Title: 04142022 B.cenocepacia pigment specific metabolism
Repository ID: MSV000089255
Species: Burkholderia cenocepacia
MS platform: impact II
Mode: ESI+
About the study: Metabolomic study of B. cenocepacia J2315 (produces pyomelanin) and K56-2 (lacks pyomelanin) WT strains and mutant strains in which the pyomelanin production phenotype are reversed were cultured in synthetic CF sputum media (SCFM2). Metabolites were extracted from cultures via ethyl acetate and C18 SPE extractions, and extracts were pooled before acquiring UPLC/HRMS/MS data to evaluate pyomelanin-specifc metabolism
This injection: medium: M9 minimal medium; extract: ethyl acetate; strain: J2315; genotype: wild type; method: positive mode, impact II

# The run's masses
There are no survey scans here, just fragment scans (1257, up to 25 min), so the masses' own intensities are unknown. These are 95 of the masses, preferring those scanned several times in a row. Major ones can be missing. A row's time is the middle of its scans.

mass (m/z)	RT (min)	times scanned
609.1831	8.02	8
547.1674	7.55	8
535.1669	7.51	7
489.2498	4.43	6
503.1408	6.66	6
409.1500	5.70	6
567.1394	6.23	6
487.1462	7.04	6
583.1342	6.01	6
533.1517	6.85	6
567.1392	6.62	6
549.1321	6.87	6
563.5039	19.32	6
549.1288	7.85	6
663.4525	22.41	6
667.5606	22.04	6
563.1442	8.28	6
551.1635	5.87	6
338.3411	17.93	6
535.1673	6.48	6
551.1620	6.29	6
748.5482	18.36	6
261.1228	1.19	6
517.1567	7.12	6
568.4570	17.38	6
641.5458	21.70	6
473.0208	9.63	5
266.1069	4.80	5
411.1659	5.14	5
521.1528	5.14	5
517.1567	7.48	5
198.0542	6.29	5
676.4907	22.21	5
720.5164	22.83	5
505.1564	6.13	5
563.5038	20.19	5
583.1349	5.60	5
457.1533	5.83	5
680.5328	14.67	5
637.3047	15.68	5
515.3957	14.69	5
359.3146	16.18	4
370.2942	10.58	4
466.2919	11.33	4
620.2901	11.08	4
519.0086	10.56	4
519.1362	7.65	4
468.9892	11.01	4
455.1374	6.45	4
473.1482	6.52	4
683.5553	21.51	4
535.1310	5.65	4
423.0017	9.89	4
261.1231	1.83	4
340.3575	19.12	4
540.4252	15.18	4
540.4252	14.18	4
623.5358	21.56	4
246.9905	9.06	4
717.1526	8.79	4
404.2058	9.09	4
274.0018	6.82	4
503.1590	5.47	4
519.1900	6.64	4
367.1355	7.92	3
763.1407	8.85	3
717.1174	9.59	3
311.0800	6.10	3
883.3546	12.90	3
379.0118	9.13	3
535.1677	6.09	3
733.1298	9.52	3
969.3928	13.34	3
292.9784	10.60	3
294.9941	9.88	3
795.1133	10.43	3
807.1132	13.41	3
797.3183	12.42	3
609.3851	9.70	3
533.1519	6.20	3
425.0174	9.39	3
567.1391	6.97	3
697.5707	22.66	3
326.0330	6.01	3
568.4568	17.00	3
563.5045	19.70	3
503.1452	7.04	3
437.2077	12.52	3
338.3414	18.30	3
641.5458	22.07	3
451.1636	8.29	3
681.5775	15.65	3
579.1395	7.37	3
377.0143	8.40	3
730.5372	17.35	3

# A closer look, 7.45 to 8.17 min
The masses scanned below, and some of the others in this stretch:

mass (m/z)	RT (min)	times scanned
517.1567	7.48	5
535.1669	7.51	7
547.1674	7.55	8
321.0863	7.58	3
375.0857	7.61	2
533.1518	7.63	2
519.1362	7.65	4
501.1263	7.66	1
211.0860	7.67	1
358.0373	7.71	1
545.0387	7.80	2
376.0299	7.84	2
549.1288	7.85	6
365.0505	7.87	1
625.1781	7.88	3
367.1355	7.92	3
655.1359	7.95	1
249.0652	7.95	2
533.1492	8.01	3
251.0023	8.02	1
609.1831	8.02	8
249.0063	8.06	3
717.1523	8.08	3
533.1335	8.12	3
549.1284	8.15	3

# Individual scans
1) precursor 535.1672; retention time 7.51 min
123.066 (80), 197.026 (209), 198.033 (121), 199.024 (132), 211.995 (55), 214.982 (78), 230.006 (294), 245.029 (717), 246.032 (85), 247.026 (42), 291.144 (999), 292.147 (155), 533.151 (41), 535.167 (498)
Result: Ion formula probably C24H31N4O6S2+. Another ion of the same compound would help confirm this. (p = 0.75).
Peaks: 123.066 = C5H7N4+ | 197.026 = C9H9O3S+ | 214.982 = C8H7O3S2+ | 535.167 = C24H31N4O6S2+ (precursor)

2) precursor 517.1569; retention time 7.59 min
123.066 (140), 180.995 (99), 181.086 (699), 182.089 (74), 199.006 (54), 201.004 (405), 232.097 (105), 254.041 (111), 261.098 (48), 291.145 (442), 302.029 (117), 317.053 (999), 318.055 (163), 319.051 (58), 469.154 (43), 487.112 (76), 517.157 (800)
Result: Ion formula probably C24H29N4O5S2+. (p = 0.77).
Peaks: 180.995 = C8H5O3S+ | 181.086 = C10H13O3+ | 201.004 = C8H9O2S2+ | 232.097 = C13H14NO3+ | 254.041 = C10H12N3OS2+ | 302.029 = C15H12NO2S2+ | 317.053 = C14H13N4OS2+ | 469.154 = C23H25N4O5S+ | 487.112 = C22H23N4O5S2+ | 517.157 = C24H29N4O5S2+ (precursor)

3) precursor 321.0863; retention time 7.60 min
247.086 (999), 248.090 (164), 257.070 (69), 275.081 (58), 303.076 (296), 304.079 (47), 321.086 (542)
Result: Likely formula C18H12N2O4 ([M+H]+, ion C18H13N2O4+). (p = 0.73).
Peaks: 247.086 = C16H11N2O+ | 257.070 = C17H9N2O+ | 275.081 = C17H11N2O2+ | 303.076 = C18H11N2O3+ | 321.086 = C18H13N2O4+ (precursor)

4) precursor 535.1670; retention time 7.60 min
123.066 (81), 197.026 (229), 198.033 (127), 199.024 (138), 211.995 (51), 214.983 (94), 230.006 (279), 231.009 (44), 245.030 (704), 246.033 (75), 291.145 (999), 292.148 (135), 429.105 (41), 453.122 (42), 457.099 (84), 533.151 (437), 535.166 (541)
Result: Ion formula probably C24H31N4O6S2+. Another ion of the same compound would help confirm this. (p = 0.75).
Peaks: 123.066 = C5H7N4+ | 197.026 = C9H9O3S+ | 214.983 = C8H7O3S2+ | 429.105 = C20H21N4O3S2+ | 457.099 = C21H21N4O4S2+ | 535.166 = C24H31N4O6S2+ (precursor)

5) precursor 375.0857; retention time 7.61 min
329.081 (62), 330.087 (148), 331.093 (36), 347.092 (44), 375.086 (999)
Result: Likely formula C22H14O6 ([M+H]+, ion C22H15O6+). (p = 0.77).
Ranked candidates for C22H14O6 [M+H]+: Isodiospyrin, Cc1cc2c(c(O)c1-c1c(C)cc(O)c3c1C(=O)C=CC3=O)C(=O)C=CC2=O: 33% | O=COc1ccc2c(c1)C(=O)CC21c2ccc(O)cc2Oc2cc(O)ccc21: 4% | COc1cccc2c1C(=O)C=C(C1=CC(=O)c3c(OC)cccc3C1=O)C2=O: 4% | other: 59%
Peaks: 329.081 = C21H13O4+ | 330.087 = C21H14O4+• | 347.092 = C21H15O5+ | 375.086 = C22H15O6+ (precursor)

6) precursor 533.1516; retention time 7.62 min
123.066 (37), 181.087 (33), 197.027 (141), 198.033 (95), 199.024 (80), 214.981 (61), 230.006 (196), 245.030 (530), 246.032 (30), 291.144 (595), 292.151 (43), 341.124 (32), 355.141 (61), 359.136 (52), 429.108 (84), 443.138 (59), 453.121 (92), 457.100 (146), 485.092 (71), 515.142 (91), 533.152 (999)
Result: Formula candidates: C26H26N2NaO9+, score 0.12. Precursor loses H2O to 515.142.

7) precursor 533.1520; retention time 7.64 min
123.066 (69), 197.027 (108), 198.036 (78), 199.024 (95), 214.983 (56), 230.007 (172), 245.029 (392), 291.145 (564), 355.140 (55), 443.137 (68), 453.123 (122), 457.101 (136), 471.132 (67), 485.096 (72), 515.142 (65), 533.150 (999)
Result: Formula candidates: C19H33O15S+, score 0.14. Precursor loses H2O to 515.142.

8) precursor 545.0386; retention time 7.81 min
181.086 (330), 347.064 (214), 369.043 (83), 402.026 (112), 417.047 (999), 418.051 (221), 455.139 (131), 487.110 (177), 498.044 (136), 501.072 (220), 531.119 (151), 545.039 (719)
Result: Formula candidates: C21H21O13S2+, score 0.08.

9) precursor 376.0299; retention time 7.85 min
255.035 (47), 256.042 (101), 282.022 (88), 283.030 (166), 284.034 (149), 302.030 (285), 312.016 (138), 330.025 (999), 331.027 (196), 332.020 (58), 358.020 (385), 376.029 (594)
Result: Likely formula C17H13NO5S2 ([M+H]+, ion C17H14NO5S2+). (p = 0.72).
Peaks: 256.042 = C14H10NO2S+ | 282.022 = C15H8NO3S+ | 302.030 = C15H12NO2S2+ | 330.025 = C16H12NO3S2+ | 358.020 = C17H12NO4S2+ | 376.029 = C17H14NO5S2+ (precursor)

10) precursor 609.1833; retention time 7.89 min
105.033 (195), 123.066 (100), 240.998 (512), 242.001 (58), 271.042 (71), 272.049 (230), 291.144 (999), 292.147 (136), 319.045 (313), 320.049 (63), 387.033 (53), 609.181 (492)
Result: Ion formula probably C30H33N4O6S2+. (p = 0.66).
Peaks: 105.033 = C7H5O+ | 240.998 = C10H9O3S2+ | 609.181 = C30H33N4O6S2+ (precursor)

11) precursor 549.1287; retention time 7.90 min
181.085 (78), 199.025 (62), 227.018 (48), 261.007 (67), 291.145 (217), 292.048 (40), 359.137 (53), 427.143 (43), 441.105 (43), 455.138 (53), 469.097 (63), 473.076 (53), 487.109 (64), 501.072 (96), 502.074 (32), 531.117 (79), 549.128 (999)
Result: Formula candidates: C28H25N2O8S+, score 0.08. Precursor loses H2O to 531.117.

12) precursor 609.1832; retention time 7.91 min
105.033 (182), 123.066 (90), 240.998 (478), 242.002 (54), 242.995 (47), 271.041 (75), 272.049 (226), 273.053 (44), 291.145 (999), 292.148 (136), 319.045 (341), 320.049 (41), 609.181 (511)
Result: Ion formula probably C30H33N4O6S2+. (p = 0.66).
Peaks: 105.033 = C7H5O+ | 240.998 = C10H9O3S2+ | 609.181 = C30H33N4O6S2+ (precursor)

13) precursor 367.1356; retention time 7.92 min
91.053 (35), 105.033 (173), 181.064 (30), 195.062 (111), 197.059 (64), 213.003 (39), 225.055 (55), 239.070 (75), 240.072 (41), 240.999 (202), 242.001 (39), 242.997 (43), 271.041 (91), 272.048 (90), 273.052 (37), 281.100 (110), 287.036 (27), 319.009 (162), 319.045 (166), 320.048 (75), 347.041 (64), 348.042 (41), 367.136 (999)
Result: The ion is C16H24NaO8+.

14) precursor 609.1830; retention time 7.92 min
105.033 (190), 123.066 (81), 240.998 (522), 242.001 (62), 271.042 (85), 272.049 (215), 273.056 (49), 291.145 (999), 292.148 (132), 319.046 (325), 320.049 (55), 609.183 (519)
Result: Ion formula probably C30H33N4O6S2+. (p = 0.66).
Peaks: 105.033 = C7H5O+ | 240.998 = C10H9O3S2+ | 609.183 = C30H33N4O6S2+ (precursor)

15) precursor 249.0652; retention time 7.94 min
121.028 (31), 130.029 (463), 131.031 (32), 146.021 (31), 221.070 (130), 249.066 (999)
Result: [M+H]+ of C15H8N2O2: Tryptanthrin, O=C1c2ccccc2-n2c1nc1ccccc1c2=O. (p = 0.96). Likely class: Diazanaphthalenes.
Ranked candidates for C15H8N2O2 [M+H]+: Tryptanthrin, O=C1c2ccccc2-n2c1nc1ccccc1c2=O: 96% | other: 4%
Peaks: 121.028 = C7H5O2+ | 221.070 = C14H9N2O+ | 249.066 = C15H9N2O2+ (precursor)

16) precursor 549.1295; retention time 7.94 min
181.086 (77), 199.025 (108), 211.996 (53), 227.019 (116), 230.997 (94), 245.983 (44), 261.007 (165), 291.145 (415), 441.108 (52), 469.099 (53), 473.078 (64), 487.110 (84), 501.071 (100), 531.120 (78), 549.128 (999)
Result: Formula candidates: C28H25N2O8S+, score 0.12. Precursor loses H2O to 531.120.

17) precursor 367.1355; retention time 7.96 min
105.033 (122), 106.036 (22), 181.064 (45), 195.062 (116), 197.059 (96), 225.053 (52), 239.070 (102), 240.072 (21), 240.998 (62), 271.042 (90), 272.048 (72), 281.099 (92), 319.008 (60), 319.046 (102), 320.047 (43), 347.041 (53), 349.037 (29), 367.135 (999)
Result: The ion is C16H24NaO8+. (p = 0.95).
Peaks: 105.033 = C7H5O+ | 181.064 = C13H9O+ | 195.062 = C8H12NaO4+ | 197.059 = C13H9O2+ | 225.053 = C14H9O3+ | 239.070 = C15H11O3+ | 367.135 = C16H24NaO8+ (precursor)

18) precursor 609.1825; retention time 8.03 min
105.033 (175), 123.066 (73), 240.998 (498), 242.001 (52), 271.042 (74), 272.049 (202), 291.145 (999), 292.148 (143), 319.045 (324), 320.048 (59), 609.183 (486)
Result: Ion formula probably C30H33N4O6S2+. (p = 0.66).
Peaks: 105.033 = C7H5O+ | 240.998 = C10H9O3S2+ | 609.183 = C30H33N4O6S2+ (precursor)

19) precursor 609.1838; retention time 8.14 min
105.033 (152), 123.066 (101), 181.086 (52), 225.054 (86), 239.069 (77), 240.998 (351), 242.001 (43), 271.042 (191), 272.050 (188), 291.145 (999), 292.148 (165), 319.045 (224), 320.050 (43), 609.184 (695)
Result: Ion formula probably C30H33N4O6S2+. (p = 0.66).
Peaks: 105.033 = C7H5O+ | 181.086 = C10H13O3+ | 240.998 = C10H9O3S2+ | 609.184 = C30H33N4O6S2+ (precursor)

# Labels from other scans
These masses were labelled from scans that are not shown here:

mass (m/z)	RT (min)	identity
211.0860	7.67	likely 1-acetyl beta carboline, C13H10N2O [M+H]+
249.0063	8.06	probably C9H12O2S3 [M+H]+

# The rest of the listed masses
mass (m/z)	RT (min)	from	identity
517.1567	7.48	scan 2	tentatively C24H29N4O5S2+
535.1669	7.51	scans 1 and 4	tentatively C24H31N4O6S2+
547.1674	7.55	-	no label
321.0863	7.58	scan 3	probably C18H12N2O4 [M+H]+
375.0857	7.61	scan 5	probably C22H14O6 [M+H]+
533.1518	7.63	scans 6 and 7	no label
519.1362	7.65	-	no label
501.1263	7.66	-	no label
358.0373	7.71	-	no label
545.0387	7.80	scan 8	no label
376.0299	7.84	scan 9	probably C17H13NO5S2 [M+H]+
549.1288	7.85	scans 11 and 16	no label
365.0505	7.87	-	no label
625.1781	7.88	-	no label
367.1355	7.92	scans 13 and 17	probably C16H24NaO8+
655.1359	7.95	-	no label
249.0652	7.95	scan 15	Tryptanthrin, C15H8N2O2 [M+H]+
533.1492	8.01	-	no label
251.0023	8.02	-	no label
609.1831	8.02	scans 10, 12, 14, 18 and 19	tentatively C30H33N4O6S2+
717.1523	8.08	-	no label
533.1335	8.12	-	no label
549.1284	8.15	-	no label